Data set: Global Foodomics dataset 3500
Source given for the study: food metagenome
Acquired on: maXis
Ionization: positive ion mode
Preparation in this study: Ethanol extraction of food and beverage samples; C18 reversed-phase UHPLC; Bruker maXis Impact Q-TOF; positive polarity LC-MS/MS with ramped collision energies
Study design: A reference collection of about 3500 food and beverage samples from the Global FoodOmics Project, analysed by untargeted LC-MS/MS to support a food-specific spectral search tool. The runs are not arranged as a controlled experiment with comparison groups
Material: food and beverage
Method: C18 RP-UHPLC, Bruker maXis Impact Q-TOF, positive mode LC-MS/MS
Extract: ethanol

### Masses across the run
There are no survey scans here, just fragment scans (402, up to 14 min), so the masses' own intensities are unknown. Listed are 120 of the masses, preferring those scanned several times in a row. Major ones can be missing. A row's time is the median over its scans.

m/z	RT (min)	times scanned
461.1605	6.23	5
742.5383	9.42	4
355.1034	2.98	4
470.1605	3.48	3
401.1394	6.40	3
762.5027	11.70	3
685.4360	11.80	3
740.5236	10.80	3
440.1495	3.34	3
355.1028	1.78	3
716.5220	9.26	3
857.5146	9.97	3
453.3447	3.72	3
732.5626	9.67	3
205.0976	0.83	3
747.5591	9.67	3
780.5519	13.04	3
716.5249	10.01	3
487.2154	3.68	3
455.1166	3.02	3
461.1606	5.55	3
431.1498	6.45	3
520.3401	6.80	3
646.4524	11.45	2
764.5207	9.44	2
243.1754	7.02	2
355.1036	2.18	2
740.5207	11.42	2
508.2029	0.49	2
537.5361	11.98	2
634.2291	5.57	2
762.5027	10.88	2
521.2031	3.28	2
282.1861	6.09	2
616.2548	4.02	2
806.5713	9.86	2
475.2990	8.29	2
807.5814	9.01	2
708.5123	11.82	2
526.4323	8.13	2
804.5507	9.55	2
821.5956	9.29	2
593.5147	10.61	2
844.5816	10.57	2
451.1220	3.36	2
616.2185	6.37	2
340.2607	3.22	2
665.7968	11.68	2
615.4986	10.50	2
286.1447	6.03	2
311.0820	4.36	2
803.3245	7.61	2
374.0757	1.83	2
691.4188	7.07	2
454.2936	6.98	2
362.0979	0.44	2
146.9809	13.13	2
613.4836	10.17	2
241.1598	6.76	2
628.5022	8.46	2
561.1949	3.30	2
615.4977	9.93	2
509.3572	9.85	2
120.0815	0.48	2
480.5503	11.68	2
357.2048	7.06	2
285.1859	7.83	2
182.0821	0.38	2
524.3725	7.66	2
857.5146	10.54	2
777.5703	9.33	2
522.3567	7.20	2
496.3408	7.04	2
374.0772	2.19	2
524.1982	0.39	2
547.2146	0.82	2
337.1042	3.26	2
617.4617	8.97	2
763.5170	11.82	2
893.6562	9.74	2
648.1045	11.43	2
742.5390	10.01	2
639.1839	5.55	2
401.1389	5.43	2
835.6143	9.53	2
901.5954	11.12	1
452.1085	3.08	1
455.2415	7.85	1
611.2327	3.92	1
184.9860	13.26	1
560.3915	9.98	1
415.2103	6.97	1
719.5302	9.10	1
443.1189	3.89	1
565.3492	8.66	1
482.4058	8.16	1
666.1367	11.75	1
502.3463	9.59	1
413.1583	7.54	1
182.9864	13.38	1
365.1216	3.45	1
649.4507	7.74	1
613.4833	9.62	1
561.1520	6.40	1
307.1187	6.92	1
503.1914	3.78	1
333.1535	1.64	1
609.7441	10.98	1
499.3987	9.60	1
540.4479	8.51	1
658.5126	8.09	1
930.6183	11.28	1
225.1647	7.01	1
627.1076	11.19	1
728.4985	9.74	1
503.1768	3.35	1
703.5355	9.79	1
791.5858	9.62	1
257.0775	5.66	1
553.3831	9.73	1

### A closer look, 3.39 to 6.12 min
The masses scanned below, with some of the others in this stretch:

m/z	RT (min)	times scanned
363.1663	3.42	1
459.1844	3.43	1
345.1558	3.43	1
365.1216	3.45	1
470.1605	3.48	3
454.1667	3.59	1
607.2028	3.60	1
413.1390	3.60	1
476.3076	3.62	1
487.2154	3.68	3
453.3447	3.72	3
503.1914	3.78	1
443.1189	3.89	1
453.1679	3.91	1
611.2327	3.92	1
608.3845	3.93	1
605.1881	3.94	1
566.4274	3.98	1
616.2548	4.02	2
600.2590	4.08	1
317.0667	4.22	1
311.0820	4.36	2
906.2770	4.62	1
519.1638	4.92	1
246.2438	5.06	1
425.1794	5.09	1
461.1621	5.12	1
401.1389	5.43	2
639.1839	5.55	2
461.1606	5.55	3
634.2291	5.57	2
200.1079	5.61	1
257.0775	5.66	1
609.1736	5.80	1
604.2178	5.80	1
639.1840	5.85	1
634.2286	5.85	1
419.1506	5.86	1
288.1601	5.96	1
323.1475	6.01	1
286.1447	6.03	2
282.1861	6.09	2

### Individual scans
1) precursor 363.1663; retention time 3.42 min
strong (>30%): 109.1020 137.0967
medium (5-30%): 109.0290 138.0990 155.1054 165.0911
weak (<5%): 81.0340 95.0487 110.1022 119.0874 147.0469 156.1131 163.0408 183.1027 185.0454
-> Ion formula C16H27O9+; adduct and structure open. (p = 0.98).
Peak formulas, by exact mass: m/z 81.0340 C5H5O+; m/z 109.0290 C6H5O2+; m/z 109.1020 C8H13+; m/z 137.0967 C9H13O+; m/z 165.0911 C10H13O2+

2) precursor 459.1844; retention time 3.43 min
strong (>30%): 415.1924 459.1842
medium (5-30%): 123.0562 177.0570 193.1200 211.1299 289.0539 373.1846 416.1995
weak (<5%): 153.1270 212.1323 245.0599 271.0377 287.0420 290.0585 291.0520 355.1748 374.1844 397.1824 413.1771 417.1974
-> Ion formula C19H32NaO11+; adduct and structure open. This scan alone may not settle the call.

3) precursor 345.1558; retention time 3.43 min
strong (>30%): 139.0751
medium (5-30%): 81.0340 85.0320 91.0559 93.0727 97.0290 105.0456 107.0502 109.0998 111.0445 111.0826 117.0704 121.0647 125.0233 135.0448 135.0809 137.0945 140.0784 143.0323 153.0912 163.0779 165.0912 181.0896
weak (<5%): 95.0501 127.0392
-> Ion formula C16H25O8+; adduct and structure open. (p = 0.92).
Peak formulas, by exact mass: m/z 81.0340 C5H5O+; m/z 95.0501 C6H7O+; m/z 97.0290 C5H5O2+; m/z 107.0502 C7H7O+; m/z 111.0445 C6H7O2+; m/z 117.0704 C9H9+; m/z 121.0647 C8H9O+; m/z 125.0233 C6H5O3+; m/z 127.0392 C6H7O3+; m/z 135.0448 C8H7O2+; m/z 135.0809 C9H11O+; m/z 139.0751 C8H11O2+; m/z 153.0912 C9H13O2+; m/z 165.0912 C10H13O2+

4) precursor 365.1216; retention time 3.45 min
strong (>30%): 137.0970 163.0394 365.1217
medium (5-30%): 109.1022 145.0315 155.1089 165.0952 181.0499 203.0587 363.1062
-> Small ions: 137.0970 C9H13O+, 109.1022 C8H13+.

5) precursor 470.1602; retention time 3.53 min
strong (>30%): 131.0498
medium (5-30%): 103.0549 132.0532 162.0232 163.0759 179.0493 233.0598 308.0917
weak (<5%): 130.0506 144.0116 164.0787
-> Likely formula C20H27N3O8S ([M+H]+, ion C20H28N3O8S+). (p = 0.99). Likely class: Carboxylic acids and derivatives.
Structure candidates for C20H27N3O8S [M+H]+, most likely first: COc1cc(C=CCSCC(NC(=O)CCC(N)C(=O)O)C(=O)NCC(=O)O)ccc1O: 0.23; COc1cc(C=CCNC(CCC(=O)NC(CS)C(=O)NCC(=O)O)C(=O)O)ccc1O (in silico): 0.05; something else: 0.72
Peak formulas, by exact mass: m/z 103.0549 C8H7+; m/z 131.0498 C9H7O+; m/z 162.0232 C5H8NO3S+; m/z 163.0759 C10H11O2+

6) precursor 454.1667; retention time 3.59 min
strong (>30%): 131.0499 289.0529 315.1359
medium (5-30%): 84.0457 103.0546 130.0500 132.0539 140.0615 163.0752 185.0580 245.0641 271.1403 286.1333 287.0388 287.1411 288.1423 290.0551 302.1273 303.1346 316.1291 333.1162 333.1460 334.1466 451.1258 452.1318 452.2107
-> Best ion formula, uncertain: C20H28N3O7S+. This ion alone may not settle the call. (p = 0.81).
Peak formulas, by exact mass: m/z 84.0457 C4H6NO+; m/z 103.0546 C8H7+; m/z 130.0500 C5H8NO3+; m/z 131.0499 C9H7O+; m/z 163.0752 C10H11O2+; m/z 245.0641 C14H13O2S+; m/z 287.1411 C16H19N2O3+; m/z 303.1346 C16H19N2O4+; m/z 315.1359 C17H19N2O4+; m/z 316.1291 C16H18N3O4+; m/z 333.1162 C18H21O4S+; m/z 333.1460 C17H21N2O5+

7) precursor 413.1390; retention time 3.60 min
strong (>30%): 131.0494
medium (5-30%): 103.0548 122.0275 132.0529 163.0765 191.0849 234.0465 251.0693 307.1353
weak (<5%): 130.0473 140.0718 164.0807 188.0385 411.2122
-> [M+H]+ of C18H24N2O7S; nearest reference COc1cc(C=CCNC(CCC(=O)NC(CS)C(=O)O)C(=O)O)ccc1O, or a close isomer.
Peak formulas, by exact mass: m/z 103.0548 C8H7+; m/z 122.0275 C3H8NO2S+; m/z 131.0494 C9H7O+; m/z 163.0765 C10H11O2+; m/z 188.0385 C7H10NO3S+; m/z 251.0693 C8H15N2O5S+

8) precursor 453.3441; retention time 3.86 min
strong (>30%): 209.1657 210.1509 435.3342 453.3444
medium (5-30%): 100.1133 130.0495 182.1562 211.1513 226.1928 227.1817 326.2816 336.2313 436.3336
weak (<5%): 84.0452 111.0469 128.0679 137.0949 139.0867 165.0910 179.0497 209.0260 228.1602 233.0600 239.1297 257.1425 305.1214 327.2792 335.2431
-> Ion formula C24H45N4O4+; adduct and structure open. (p = 1.00).
Peak formulas, by exact mass: m/z 84.0452 C4H6NO+; m/z 100.1133 C6H14N+; m/z 137.0949 C7H11N3+•; m/z 139.0867 C7H11N2O+; m/z 165.0910 C10H13O2+; m/z 179.0497 C13H7O+; m/z 209.1657 C12H21N2O+; m/z 210.1509 C12H20NO2+; m/z 226.1928 C12H24N3O+; m/z 227.1817 C17H23+; m/z 228.1602 C12H22NO3+; m/z 326.2816 C18H36N3O2+; m/z 327.2792 C22H35N2+; m/z 435.3342 C24H43N4O3+ loss of H2O; m/z 453.3444 C24H45N4O4+ (precursor)

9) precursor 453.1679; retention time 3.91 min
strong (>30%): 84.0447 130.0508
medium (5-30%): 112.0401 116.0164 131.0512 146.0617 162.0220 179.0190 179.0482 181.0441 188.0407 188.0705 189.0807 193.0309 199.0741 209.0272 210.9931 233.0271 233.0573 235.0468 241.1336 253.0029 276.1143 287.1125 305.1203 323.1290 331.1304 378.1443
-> Small ions: 130.0508 C5H8NO3+, 112.0401 C5H6NO2+, 84.0447 C4H6NO+. Commonly read as 84.0447 (glutamate or glutamine fragment), though other structures fit.

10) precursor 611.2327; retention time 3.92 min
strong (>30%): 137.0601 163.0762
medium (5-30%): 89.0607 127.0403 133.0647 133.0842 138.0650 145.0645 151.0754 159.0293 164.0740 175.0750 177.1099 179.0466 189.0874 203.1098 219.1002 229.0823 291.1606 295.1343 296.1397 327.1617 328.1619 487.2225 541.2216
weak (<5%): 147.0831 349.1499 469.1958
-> Likely formula C29H38O14 ([M+H]+, ion C29H39O14+). (p = 0.91).
Structure candidates for C29H38O14 [M+H]+, most likely first: COc1cc(CC(CO)C(COC2OC(COC(=O)CC(=O)O)C(O)C(O)C2O)Cc2ccc(O)c(OC)c2)ccc1O (in silico): 0.18; something else: 0.82
Peak formulas, by exact mass: m/z 89.0607 C4H9O2+; m/z 127.0403 C6H7O3+; m/z 133.0647 C9H9O+; m/z 137.0601 C8H9O2+; m/z 145.0645 C10H9O+; m/z 151.0754 C9H11O2+; m/z 159.0293 C6H7O5+; m/z 163.0762 C10H11O2+; m/z 291.1606 C17H23O4+; m/z 295.1343 C19H19O3+; m/z 327.1617 C20H23O4+; m/z 349.1499 C15H25O9+; m/z 469.1958 C19H33O13+

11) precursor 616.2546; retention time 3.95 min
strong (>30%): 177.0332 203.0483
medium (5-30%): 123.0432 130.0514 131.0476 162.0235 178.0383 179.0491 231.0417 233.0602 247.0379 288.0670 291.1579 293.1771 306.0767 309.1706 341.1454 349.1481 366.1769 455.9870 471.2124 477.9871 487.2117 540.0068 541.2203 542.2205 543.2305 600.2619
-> Mass differences fit C5H7NO3 to 487.2117. Small ions: 130.0514 C5H8NO3+.

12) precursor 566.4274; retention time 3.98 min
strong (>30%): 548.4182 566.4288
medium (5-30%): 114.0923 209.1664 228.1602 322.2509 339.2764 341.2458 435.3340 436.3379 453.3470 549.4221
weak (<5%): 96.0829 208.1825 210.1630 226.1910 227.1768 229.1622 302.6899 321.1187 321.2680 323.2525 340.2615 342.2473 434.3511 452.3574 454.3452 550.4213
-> Likely formula C30H55N5O5 ([M+H]+, ion C30H56N5O5+). (p = 0.85).
Structure candidates for C30H55N5O5 [M+H]+, most likely first: O=C1CCCCCNC(=O)CCCCCNC(=O)CCCCCNC(=O)CCCCCNC(=O)CCCCCN1: 0.45; something else: 0.55
Peak formulas, by exact mass: m/z 114.0923 C6H12NO+; m/z 209.1664 C12H21N2O+; m/z 226.1910 C12H24N3O+; m/z 227.1768 C12H23N2O2+; m/z 228.1602 C12H22NO3+; m/z 322.2509 C18H32N3O2+; m/z 339.2764 C18H35N4O2+; m/z 340.2615 C18H34N3O3+; m/z 341.2458 C18H33N2O4+; m/z 435.3340 C24H43N4O3+; m/z 454.3452 C28H44N3O2+; m/z 548.4182 C30H54N5O4+ loss of H2O; m/z 566.4288 C30H56N5O5+ (precursor)

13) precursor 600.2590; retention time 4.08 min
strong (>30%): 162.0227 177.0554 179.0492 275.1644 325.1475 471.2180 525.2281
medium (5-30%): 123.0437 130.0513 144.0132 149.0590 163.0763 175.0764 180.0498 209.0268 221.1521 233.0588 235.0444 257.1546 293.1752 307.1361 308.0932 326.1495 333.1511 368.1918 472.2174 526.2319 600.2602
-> Mass differences fit C2H5NO2 to 525.2281, C5H7NO3 to 471.2180. Small ions: 130.0513 C5H8NO3+.

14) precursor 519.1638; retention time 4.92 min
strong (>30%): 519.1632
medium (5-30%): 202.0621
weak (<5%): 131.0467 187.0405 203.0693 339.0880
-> Tentative formulas, best first: C27H28NaO9+ 0.49.

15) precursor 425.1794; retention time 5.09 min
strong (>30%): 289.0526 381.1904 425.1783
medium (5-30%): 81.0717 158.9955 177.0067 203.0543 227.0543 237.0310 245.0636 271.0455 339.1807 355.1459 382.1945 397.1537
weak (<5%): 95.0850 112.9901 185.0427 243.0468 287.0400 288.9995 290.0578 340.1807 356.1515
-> Likely formula C19H30O9 ([M+Na]+, ion C19H30NaO9+). (p = 0.99).
Peak formulas, by exact mass: m/z 95.0850 C7H11+; m/z 185.0427 C6H10NaO5+; m/z 203.0543 C6H12NaO6+; m/z 227.0543 C8H12NaO6+; m/z 245.0636 C8H14NaO7+; m/z 271.0455 C11H11O8+; m/z 289.0526 C9H14NaO9+; m/z 381.1904 C18H30NaO7+ loss of CO2; m/z 425.1783 C19H30NaO9+ (precursor)

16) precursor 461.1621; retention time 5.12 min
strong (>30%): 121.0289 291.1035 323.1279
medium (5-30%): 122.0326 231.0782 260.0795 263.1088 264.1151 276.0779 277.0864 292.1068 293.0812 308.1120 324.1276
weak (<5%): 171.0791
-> Likely formula C27H24O7 ([M+H]+, ion C27H25O7+). (p = 0.82).
Peak formulas, by exact mass: m/z 121.0289 C7H5O2+; m/z 263.1088 C18H15O2+; m/z 277.0864 C18H13O3+; m/z 291.1035 C19H15O3+; m/z 293.0812 C18H13O4+; m/z 323.1279 C20H19O4+

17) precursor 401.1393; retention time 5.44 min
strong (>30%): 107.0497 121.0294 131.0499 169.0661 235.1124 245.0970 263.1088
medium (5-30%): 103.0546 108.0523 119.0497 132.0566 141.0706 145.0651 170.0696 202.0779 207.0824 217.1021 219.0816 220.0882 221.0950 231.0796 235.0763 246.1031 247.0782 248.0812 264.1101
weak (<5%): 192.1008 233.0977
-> Best ion formula, uncertain: C25H21O5+. (p = 0.69).
Peak formulas, by exact mass: m/z 103.0546 C8H7+; m/z 107.0497 C7H7O+; m/z 119.0497 C8H7O+; m/z 121.0294 C7H5O2+; m/z 131.0499 C9H7O+; m/z 132.0566 C9H8O+•; m/z 141.0706 C11H9+; m/z 145.0651 C10H9O+; m/z 169.0661 C12H9O+; m/z 202.0779 C16H10+•; m/z 207.0824 C15H11O+; m/z 217.1021 C17H13+; m/z 219.0816 C16H11O+; m/z 220.0882 C16H12O+•; m/z 233.0977 C17H13O+; m/z 235.0763 C16H11O2+; m/z 235.1124 C17H15O+; m/z 245.0970 C18H13O+; m/z 263.1088 C18H15O2+

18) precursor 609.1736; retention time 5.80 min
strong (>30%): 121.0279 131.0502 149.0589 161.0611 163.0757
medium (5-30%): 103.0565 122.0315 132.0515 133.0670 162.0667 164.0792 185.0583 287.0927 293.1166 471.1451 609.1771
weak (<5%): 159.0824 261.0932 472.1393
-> The ion is best explained as C32H26FN6O4S+.
Peak formulas, by exact mass: m/z 103.0565 C5H8FO+; m/z 133.0670 C6H10FO2+; m/z 163.0757 C10H11O2+; m/z 609.1771 C32H26FN6O4S+ (precursor)

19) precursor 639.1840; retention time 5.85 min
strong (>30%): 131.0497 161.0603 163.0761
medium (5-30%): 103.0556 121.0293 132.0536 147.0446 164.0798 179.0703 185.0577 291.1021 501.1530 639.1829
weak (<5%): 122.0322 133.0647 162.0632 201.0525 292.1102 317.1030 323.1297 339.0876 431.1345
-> Likely formula C34H32O11 ([M+Na]+, ion C34H32NaO11+). (p = 0.97).
Structure candidates for C34H32O11 [M+Na]+, most likely first: COc1cc(C(O)C(COC(=O)c2ccc(O)cc2)Oc2ccc(C=CCOC(=O)c3ccc(O)cc3)cc2OC)ccc1O (in silico): 0.16; COc1ccc(C(O)C(COC(=O)c2ccc(O)cc2)Oc2ccc(C=CCOC(=O)c3ccc(O)cc3)cc2OC)cc1O (in silico): 0.08; something else: 0.76
Peak formulas, by exact mass: m/z 103.0556 C8H7+; m/z 121.0293 C7H5O2+; m/z 131.0497 C9H7O+; m/z 133.0647 C9H9O+; m/z 147.0446 C9H7O2+; m/z 161.0603 C10H9O2+; m/z 163.0761 C10H11O2+; m/z 179.0703 C10H11O3+; m/z 185.0577 C10H10NaO2+; m/z 201.0525 C10H10NaO3+; m/z 339.0876 C19H15O6+; m/z 501.1530 C27H26NaO8+; m/z 639.1829 C34H32NaO11+ (precursor)

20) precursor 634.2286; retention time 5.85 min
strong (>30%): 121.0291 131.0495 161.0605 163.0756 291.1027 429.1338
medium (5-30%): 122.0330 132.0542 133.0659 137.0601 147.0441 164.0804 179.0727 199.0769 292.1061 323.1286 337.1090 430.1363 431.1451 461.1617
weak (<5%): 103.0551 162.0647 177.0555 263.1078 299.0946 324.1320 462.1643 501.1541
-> Comes out with scan 19, and together they fit one molecule, C34H32O11, as [M+Na]+ there and [M+NH4]+ here. The ion is then C34H36NO11+.
Structure candidates for C34H32O11 [M+NH4]+, most likely first: COc1cc(C(O)C(COC(=O)c2ccc(O)cc2)Oc2ccc(C=CCOC(=O)c3ccc(O)cc3)cc2OC)ccc1O (in silico): 0.12; COc1ccc(C(O)C(COC(=O)c2ccc(O)cc2)Oc2ccc(C=CCOC(=O)c3ccc(O)cc3)cc2OC)cc1O (in silico): 0.09; something else: 0.79
Peak formulas, by exact mass: m/z 103.0551 C8H7+; m/z 121.0291 C7H5O2+; m/z 131.0495 C9H7O+; m/z 133.0659 C9H9O+; m/z 137.0601 C8H9O2+; m/z 147.0441 C9H7O2+; m/z 161.0605 C10H9O2+; m/z 163.0756 C10H11O2+; m/z 177.0555 C10H9O3+; m/z 179.0727 C13H9N+•; m/z 199.0769 C13H11O2+; m/z 263.1078 C18H15O2+; m/z 291.1027 C19H15O3+; m/z 323.1286 C20H19O4+; m/z 337.1090 C20H17O5+; m/z 429.1338 C26H21O6+; m/z 461.1617 C27H25O7+; m/z 501.1541 C29H25O8+

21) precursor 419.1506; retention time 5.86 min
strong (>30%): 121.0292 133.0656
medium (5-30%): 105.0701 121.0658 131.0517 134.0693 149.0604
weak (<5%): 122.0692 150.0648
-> Small ions: 121.0658 C8H9O+, 105.0701 C8H9+.

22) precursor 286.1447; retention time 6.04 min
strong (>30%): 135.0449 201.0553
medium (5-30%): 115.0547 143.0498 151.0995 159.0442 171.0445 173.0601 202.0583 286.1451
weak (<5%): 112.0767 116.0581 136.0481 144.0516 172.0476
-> Level 2: Piperine | C17H19NO3 | [M+H]+ | C(=CC=CC(=O)N1CCCCC1)c1ccc2c(c1)OCO2.
Peak formulas, by exact mass: m/z 112.0767 C6H10NO+ (piece *C(=O)N1CCCCC1); m/z 115.0547 C9H7+; m/z 135.0449 C8H7O2+; m/z 143.0498 C10H7O+; m/z 159.0442 C10H7O2+; m/z 171.0445 C11H7O2+; m/z 173.0601 C11H9O2+ (piece *C=CC=Cc1ccc2c(c1)OCO2); m/z 201.0553 C12H9O3+ (piece *C(=O)C=CC=Cc1ccc2c(c1)OCO2); m/z 286.1451 C17H20NO3+ (precursor)

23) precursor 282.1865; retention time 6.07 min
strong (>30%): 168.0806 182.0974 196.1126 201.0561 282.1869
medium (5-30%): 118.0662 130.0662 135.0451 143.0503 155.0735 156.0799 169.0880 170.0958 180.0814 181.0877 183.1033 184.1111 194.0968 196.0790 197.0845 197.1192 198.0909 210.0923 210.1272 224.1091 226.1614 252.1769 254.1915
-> Likely formula C19H23NO ([M+H]+, ion C19H24NO+). (p = 0.84).
Peak formulas, by exact mass: m/z 118.0662 C8H8N+; m/z 130.0662 C9H8N+; m/z 143.0503 C10H7O+; m/z 155.0735 C11H9N+•; m/z 168.0806 C12H10N+; m/z 180.0814 C13H10N+; m/z 182.0974 C13H12N+; m/z 194.0968 C14H12N+ loss of C5H12O; m/z 196.1126 C14H14N+ loss of C5H10O; m/z 210.0923 C14H12NO+ loss of C5H12; m/z 224.1091 C15H14NO+ loss of C4H10; m/z 252.1769 C18H22N+ loss of CH2O; m/z 254.1915 C18H24N+ loss of CO; m/z 282.1869 C19H24NO+ (precursor)

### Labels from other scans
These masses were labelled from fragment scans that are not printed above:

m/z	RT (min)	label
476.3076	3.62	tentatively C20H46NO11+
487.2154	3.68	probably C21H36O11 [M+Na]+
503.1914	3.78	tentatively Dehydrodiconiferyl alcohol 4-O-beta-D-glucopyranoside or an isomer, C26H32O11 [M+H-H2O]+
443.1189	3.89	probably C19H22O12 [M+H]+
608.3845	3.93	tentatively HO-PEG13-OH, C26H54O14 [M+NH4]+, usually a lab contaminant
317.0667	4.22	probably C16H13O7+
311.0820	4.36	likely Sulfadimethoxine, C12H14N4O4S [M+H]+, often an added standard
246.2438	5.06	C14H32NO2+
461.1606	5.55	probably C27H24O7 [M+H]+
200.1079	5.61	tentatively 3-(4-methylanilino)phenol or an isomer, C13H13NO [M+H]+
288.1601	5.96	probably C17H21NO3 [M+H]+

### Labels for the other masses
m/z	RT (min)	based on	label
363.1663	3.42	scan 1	C16H27O9+
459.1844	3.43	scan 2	probably C19H32NaO11+
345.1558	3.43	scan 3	C16H25O8+
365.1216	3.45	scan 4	unknown
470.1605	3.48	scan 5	probably C20H27N3O8S [M+H]+
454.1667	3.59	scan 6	tentatively C20H28N3O7S+
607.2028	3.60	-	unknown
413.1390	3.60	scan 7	tentatively COc1cc(C=CCNC(CCC(=O)NC(CS)C(=O)O)C(=O)O)ccc1O or an isomer, C18H24N2O7S [M+H]+
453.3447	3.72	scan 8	C24H45N4O4+
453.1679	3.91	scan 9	unknown
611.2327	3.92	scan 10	probably C29H38O14 [M+H]+
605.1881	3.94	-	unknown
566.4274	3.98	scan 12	probably C30H55N5O5 [M+H]+
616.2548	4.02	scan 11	unknown
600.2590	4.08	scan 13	unknown
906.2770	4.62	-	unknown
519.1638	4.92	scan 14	unknown
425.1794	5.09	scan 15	probably C19H30O9 [M+Na]+
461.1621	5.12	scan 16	probably C27H24O7 [M+H]+
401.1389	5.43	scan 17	tentatively C25H21O5+
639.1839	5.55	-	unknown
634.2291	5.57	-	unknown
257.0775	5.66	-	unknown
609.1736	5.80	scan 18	C32H26FN6O4S+
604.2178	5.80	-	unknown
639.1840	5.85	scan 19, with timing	probably [M+Na]+ of the molecule that gives 634.2286 (C34H32O11)
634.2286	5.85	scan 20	probably C34H32O11 [M+NH4]+
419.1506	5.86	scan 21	unknown
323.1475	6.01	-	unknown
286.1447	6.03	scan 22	putatively Piperine, C17H19NO3 [M+H]+
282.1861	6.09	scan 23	probably C19H23NO [M+H]+

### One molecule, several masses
- At 5.85 min, 2 masses probably come from one molecule, C34H32O11: 634.2286 [M+NH4]+ and 639.1840 [M+Na]+.